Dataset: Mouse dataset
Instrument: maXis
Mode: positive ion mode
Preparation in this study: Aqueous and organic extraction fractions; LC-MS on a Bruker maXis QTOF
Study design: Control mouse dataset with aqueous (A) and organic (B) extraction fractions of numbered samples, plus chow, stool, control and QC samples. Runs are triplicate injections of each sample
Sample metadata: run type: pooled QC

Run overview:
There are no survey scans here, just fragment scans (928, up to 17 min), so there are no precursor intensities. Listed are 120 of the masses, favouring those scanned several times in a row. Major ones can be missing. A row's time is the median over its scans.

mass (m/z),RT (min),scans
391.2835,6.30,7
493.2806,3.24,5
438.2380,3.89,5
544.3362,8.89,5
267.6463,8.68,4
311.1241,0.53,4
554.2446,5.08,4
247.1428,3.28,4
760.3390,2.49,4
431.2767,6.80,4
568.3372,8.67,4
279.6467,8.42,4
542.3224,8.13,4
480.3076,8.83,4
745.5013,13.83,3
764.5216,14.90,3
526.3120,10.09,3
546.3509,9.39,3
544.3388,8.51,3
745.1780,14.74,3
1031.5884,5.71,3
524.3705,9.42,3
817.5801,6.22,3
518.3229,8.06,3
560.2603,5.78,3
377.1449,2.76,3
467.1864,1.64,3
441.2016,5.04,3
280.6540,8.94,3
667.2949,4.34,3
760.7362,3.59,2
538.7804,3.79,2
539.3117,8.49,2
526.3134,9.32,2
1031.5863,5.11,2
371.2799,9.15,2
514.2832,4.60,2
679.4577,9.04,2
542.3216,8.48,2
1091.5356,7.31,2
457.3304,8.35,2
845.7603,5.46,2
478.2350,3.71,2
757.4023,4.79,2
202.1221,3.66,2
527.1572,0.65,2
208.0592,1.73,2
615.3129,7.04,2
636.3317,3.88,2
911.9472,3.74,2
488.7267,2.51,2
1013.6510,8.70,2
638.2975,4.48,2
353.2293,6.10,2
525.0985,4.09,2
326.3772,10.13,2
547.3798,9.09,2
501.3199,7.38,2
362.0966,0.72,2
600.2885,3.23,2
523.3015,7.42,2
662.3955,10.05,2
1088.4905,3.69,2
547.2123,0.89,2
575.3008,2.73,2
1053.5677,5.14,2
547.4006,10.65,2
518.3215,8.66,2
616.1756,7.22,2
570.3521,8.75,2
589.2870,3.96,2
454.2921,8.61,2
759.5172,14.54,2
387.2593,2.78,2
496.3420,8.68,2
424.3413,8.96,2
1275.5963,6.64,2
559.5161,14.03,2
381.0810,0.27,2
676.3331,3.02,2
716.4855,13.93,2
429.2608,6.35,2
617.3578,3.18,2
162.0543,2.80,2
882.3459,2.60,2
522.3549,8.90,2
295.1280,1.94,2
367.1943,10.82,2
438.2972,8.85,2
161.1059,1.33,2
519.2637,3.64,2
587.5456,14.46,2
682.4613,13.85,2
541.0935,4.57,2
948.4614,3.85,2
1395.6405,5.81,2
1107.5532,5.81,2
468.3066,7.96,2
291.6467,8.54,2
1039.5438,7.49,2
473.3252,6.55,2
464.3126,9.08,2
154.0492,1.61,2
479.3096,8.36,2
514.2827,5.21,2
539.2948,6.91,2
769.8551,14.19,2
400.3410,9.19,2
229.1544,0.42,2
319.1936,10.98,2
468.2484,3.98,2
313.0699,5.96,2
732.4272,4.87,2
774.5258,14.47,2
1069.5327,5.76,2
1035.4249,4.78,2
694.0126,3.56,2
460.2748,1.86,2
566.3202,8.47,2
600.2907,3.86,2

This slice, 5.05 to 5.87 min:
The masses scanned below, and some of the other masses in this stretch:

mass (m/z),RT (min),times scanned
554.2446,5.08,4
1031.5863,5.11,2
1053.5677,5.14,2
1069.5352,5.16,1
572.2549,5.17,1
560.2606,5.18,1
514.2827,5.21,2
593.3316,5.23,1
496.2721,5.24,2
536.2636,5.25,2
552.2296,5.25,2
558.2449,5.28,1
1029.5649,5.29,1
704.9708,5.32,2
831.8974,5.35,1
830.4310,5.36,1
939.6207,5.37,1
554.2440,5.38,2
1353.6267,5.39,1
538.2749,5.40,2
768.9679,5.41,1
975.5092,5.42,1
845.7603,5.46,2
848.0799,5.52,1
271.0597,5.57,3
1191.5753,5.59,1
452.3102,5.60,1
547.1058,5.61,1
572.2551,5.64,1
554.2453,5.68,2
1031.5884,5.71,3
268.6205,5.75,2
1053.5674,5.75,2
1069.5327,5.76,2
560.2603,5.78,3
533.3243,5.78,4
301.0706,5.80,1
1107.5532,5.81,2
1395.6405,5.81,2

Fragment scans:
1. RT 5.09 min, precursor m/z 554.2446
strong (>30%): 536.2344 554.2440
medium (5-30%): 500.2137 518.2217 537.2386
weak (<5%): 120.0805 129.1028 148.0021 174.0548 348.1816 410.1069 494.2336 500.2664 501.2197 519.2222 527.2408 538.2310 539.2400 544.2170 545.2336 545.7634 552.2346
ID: Mass differences fit H2O to 536.2344, 2 H2O to 518.2217, 3 H2O to 500.2137. Ranked ion formulas (unconfirmed): C23H40NO14+, score 0.76; C30H34F2N3O5+, score 0.17. The first would be C23H39NO14 as [M+H]+. Under C23H40NO14+: fragments: 536.2344 C23H38NO13+, 518.2217 C23H36NO12+, 500.2137 C23H34NO11+, 174.0548 C10H8NO2+, 120.0805 C8H10N+.

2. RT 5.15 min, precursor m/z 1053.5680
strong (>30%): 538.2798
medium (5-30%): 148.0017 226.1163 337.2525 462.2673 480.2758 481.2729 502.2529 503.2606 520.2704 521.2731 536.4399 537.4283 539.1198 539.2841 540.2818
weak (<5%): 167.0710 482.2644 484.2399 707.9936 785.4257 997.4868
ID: Composition C52H90N2NaO14S2+; not identified further. Much of the strong signal is not assigned to this ion.

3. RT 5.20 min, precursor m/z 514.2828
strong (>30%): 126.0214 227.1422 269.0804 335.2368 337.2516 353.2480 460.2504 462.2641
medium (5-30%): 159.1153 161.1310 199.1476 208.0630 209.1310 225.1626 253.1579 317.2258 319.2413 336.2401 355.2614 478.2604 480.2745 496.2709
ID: Tentatively 7-oxo-taurodeoxycholate, CC(CCC(=O)NCCS(=O)(=O)O)C1CCC2C3C(=O)CC4CC(O)CCC4(C)C3CC(O)C12C or a related isomer (C26H43NO7S, [M+H]+).
Candidates for C26H43NO7S [M+H]+, with the chance of each: 7-oxo-taurodeoxycholate, CC(CCC(=O)NCCS(=O)(=O)O)C1CCC2C3C(=O)CC4CC(O)CCC4(C)C3CC(O)C12C: 25%; CC(CCC(=O)NCCS(=O)(=O)O)C1CCC23C4C(CC(O)C12C)C1(C)CCC(O)CC1CC43O: 7%; CC(CCC(=O)NCCS(=O)(=O)O)C1CCC2C3C(=O)C(O)C4CC(O)CCC4(C)C3CCC12C (in silico): 3%; other: 65%
Assigned peaks: 496.2709: C26H42NO6S+ (loss of H2O); 478.2604: C26H40NO5S+ (loss of 2 H2O); 460.2504: C26H38NO4S+ (loss of 3 H2O); 355.2614: C24H35O2+; 337.2516: C24H33O+; 335.2368: C24H31O+; 319.2413: C24H31+; 317.2258: C24H29+; 269.0804: C16H13O4+; 253.1579: C18H21O+; 227.1422: C16H19O+; 225.1626: C17H21+; 209.1310: C16H17+; 208.0630: C7H14NO4S+; 199.1476: C15H19+; 161.1310: C12H17+; 159.1153: C12H15+; 126.0214: C2H8NO3S+

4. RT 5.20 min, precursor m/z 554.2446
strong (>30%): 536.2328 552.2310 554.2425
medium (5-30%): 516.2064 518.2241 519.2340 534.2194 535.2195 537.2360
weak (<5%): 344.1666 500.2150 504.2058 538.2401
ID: Mass differences fit H2O to 536.2328. Ranked ion formulas (unconfirmed): C30H34F2N3O5+, score 0.17; C27H37N3NaO8+, score 0.10.

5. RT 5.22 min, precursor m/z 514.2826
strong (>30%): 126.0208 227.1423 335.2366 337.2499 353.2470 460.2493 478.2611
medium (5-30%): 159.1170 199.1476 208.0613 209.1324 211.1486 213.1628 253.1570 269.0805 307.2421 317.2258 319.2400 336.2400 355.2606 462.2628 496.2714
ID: Composition C26H44NO7S+; not identified further.
Assigned peaks: 496.2714: C26H42NO6S+ (loss of H2O); 478.2611: C26H40NO5S+ (loss of 2 H2O); 460.2493: C26H38NO4S+ (loss of 3 H2O); 355.2606: C24H35O2+; 353.2470: C24H33O2+; 337.2499: C24H33O+; 335.2366: C24H31O+; 319.2400: C24H31+; 317.2258: C24H29+; 307.2421: C23H31+; 269.0805: C16H13O4+; 253.1570: C18H21O+; 227.1423: C16H19O+; 213.1628: C16H21+; 209.1324: C16H17+; 199.1476: C15H19+; 159.1170: C12H15+; 126.0208: C2H8NO3S+

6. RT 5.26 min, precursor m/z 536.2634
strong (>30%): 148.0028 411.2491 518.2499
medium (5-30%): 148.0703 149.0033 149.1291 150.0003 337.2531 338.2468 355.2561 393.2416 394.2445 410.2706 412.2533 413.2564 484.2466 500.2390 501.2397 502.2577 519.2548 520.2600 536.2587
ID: Appears at about the same time as scan 3, and the two masses fit one molecule, C26H43NO7S, as [M+H]+ there and [M+Na]+ here. Without that clue: Tentatively CC(CCC(=O)NCCS(=O)(=O)O)C1CCC2C3C(O)CC4CC(O)CCC4(C)C3CC(=O)C12C or a related isomer (C26H43NO7S, [M+Na]+).
Assigned peaks: 536.2587: C26H43NNaO7S+ (precursor); 518.2499: C26H41NNaO6S+ (loss of H2O); 411.2491: C24H36NaO4+ (loss of C2H7NO3S); 393.2416: C21H38NaO3S+ (loss of C5H5NO4)

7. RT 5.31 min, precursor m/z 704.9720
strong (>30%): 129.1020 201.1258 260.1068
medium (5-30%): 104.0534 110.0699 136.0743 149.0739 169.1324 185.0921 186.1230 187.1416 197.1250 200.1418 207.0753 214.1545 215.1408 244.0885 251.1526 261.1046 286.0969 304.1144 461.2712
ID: Small ions: 129.1020 C6H13N2O+.

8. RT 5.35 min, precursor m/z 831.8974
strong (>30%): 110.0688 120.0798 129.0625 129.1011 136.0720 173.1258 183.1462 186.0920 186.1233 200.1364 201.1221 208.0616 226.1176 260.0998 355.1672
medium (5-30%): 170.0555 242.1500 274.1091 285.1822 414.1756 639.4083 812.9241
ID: Small ions: 120.0798 C8H10N+. Possible markers: 120.0798 (phenylalanine immonium).

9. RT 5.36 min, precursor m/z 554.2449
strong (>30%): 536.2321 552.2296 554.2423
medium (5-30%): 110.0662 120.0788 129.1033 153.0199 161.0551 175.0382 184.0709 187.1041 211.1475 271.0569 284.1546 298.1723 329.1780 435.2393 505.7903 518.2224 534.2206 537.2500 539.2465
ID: Mass differences fit H2O to 536.2321, 2 H2O to 518.2224. Ranked ion formulas (unconfirmed): C30H34F2N3O5+, score 0.17; C27H35F3N3O6+, score 0.11.

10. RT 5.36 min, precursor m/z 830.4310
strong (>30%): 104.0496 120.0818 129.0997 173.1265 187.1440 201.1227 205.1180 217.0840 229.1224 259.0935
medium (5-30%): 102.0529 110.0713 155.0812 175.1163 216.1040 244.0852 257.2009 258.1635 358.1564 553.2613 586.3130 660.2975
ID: Small ions: 104.0496 C7H6N+.

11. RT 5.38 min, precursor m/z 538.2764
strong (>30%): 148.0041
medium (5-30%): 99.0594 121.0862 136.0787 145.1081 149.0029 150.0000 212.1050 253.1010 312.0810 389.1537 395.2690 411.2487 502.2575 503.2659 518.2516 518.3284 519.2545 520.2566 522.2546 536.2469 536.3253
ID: Tentative composition C29H41NNaO7+.

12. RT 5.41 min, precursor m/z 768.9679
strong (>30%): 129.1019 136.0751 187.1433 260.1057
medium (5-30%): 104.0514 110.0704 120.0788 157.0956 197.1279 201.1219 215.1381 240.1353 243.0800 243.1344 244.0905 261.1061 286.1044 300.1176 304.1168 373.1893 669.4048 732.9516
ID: Small ions: 110.0704 C5H8N3+. Possible markers: 110.0704 (histidine immonium).

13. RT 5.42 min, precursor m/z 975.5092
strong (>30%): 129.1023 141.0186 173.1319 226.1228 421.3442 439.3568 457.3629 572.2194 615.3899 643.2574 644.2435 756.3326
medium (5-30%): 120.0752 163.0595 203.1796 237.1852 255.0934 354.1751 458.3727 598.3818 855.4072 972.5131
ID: Small ions: 173.1319 C13H17+, 141.0186 C6H5O4+, 129.1023 C6H13N2O+.

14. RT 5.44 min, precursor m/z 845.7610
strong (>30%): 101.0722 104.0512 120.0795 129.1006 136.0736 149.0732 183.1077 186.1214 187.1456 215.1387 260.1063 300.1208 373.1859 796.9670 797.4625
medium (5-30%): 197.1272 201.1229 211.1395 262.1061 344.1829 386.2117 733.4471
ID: Small ions: 120.0795 C8H10N+. Possible markers: 120.0795 (phenylalanine immonium).

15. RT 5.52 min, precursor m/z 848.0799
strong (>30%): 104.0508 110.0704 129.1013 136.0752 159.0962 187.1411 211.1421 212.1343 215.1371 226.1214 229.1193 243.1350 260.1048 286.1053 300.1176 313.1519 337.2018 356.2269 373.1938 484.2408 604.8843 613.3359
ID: Small ions: 110.0704 C5H8N3+. Possible markers: 110.0704 (histidine immonium).

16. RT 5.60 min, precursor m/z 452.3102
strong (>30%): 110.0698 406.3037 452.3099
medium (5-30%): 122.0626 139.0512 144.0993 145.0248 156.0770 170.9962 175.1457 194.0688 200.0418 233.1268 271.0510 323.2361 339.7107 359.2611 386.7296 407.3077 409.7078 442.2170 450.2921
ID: Composition C24H42N3O5+; not identified further. A better scan would help confirm this.

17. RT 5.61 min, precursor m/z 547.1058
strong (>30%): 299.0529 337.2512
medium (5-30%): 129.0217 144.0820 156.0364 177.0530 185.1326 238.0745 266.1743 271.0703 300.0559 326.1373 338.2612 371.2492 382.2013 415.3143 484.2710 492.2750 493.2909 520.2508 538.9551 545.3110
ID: Tentative composition C23H24NaO14+. Much of the strong signal is not assigned to this ion.

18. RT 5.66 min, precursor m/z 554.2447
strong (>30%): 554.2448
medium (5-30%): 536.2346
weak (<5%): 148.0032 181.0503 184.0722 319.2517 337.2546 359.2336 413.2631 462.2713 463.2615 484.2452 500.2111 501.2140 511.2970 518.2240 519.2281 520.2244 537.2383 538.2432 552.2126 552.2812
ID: Mass differences fit H2O to 536.2346, 2 H2O to 518.2240, 3 H2O to 500.2111. Ranked ion formulas (unconfirmed): C30H34F2N3O5+, score 0.17.

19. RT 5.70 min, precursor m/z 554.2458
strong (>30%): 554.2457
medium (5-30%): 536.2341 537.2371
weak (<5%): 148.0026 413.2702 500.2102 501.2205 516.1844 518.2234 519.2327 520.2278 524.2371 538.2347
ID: Mass differences fit H2O to 536.2341, 2 H2O to 518.2234.

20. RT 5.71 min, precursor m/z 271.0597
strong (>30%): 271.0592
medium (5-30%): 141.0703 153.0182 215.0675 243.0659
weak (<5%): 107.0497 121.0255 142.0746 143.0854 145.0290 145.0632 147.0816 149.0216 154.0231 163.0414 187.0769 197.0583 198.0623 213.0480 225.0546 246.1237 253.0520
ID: Composition C15H11O5+; not identified further.

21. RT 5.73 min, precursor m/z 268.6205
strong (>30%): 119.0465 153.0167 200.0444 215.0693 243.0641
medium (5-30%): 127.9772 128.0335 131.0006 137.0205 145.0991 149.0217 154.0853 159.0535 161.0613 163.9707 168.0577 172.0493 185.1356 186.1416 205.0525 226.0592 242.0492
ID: Not annotated.

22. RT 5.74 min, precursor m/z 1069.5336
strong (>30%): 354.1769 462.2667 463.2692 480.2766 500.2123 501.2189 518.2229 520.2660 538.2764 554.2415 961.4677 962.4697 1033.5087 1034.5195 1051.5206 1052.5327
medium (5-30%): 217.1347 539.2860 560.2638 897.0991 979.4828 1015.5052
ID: Mass differences fit H2O to 1051.5206, 2 H2O to 1033.5087.

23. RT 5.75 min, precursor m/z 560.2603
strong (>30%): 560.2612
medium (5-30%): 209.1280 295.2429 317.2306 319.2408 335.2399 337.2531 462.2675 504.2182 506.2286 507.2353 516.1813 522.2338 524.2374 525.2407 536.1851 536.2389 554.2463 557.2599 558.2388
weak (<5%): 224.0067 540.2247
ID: Mass differences fit 2 H2O to 524.2374, 3 H2O to 506.2286.

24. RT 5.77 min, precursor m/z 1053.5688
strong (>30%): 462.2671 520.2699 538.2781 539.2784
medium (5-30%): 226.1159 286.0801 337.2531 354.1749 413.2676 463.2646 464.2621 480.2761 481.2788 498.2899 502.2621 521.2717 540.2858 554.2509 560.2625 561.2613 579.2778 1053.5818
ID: Composition C52H90N2NaO14S2+; not identified further. Much of the strong signal is not assigned to this ion.

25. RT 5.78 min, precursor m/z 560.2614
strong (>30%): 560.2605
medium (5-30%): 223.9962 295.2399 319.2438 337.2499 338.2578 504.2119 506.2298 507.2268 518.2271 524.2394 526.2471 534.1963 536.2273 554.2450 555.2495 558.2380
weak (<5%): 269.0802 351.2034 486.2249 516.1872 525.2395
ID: Mass differences fit 2 H2O to 524.2394, 3 H2O to 506.2298.

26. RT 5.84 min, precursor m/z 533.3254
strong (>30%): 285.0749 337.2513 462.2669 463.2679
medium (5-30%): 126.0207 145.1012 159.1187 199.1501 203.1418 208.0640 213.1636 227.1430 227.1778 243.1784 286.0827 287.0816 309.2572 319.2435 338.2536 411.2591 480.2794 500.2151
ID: [M+NH4]+ of C26H45NO7S; probably Taurocholic acid, CC(CCC(=O)NCCS(=O)(=O)O)C1CCC2C3C(O)CC4CC(O)CCC4(C)C3CC(O)C12C or a near isomer.
Candidates for C26H45NO7S [M+NH4]+, with the chance of each: Taurocholic acid, CC(CCC(=O)NCCS(=O)(=O)O)C1CCC2C3C(O)CC4CC(O)CCC4(C)C3CC(O)C12C: 30%; CC(CCC(=O)NCCS(=O)(=O)O)C1CCC2C3(O)CCC4CC(O)CCC4(C)C3CC(O)C12C: 16%; taurohyocholic acid, CC(CCC(=O)NCCS(=O)(=O)O)C1CCC2C3C(O)C(O)C4CC(O)CCC4(C)C3CCC12C: 9%; CC1CC(O)CC2CC(O)C3C(CC(O)C4(C)C(C(C)CCC(=O)NCCS(=O)(=O)O)CCC34)C12: 5%; other: 40%
Assigned peaks: 462.2669: C26H40NO4S+; 319.2435: C21H35S+; 309.2572: C23H33+; 227.1778: C17H23+; 227.1430: C16H19O+; 213.1636: C16H21+; 208.0640: C7H14NO4S+; 203.1418: C14H19O+; 199.1501: C12H23S+; 159.1187: C9H19S+; 145.1012: C11H13+

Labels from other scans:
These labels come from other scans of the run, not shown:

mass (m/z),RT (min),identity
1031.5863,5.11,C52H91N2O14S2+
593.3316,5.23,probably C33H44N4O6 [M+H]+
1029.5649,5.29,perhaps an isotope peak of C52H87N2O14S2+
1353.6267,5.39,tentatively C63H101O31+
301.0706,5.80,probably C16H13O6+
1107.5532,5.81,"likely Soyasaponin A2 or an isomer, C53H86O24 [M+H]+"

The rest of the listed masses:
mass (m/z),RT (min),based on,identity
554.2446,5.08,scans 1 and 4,unlabelled
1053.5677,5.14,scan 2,probably C52H90N2NaO14S2+ (the spectrum may be mixed)
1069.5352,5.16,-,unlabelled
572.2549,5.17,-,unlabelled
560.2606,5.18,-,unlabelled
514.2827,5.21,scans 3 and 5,"tentatively 7-oxo-taurodeoxycholate or an isomer, C26H43NO7S [M+H]+"
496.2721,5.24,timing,probably [M+H-H2O]+ of the molecule that gives 514.2827 (tentatively 7-oxo-taurodeoxycholate or an isomer)
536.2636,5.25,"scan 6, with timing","tentatively CC(CCC(=O)NCCS(=O)(=O)O)C1CCC2C3C(O)CC4CC(O)CCC4(C)C3CC(=O)C12C or an isomer, C26H43NO7S [M+Na]+, though it may just be [M+Na]+ of the molecule that gives 514.2827 (tentatively 7-oxo-taurodeoxycholate or an isomer)"
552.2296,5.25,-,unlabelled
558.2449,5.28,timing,probably [M+2Na-H]+ of the molecule that gives 514.2827 (tentatively 7-oxo-taurodeoxycholate or an isomer)
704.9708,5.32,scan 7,unlabelled
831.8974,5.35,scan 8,unlabelled
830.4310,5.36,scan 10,unlabelled
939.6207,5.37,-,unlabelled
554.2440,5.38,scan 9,unlabelled
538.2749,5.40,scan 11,tentatively C29H41NNaO7+
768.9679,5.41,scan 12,unlabelled
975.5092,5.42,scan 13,unlabelled
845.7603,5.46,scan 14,unlabelled
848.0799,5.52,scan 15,unlabelled
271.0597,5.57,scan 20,probably C15H11O5+
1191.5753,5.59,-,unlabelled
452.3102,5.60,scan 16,probably C24H42N3O5+
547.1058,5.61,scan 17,tentatively C23H24NaO14+ (the spectrum may be mixed)
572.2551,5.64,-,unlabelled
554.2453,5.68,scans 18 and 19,unlabelled
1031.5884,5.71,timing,probably [2M+H]+ of the molecule that gives 533.3243 (likely Taurocholic acid or an isomer)
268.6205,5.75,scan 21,unlabelled
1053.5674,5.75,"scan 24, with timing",probably [2M+Na]+ of the molecule that gives 533.3243 (likely Taurocholic acid or an isomer)
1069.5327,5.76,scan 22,unlabelled
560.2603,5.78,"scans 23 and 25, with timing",probably [M+2Na-H]+ of the molecule that gives 533.3243 (likely Taurocholic acid or an isomer)
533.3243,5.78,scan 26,"likely Taurocholic acid or an isomer, C26H45NO7S [M+NH4]+"
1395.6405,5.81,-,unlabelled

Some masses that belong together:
- At 5.21 min, 3 masses probably come from one molecule, tentatively 7-oxo-taurodeoxycholate or an isomer (C26H43NO7S): 514.2827 [M+H]+, 496.2721 [M+H-H2O]+ and 558.2449 [M+2Na-H]+.
- At 5.78 min, 4 masses probably come from one molecule, likely Taurocholic acid or an isomer (C26H45NO7S): 533.3243 [M+NH4]+, 560.2603 [M+2Na-H]+, 1031.5884 [2M+H]+ and 1053.5674 [2M+Na]+.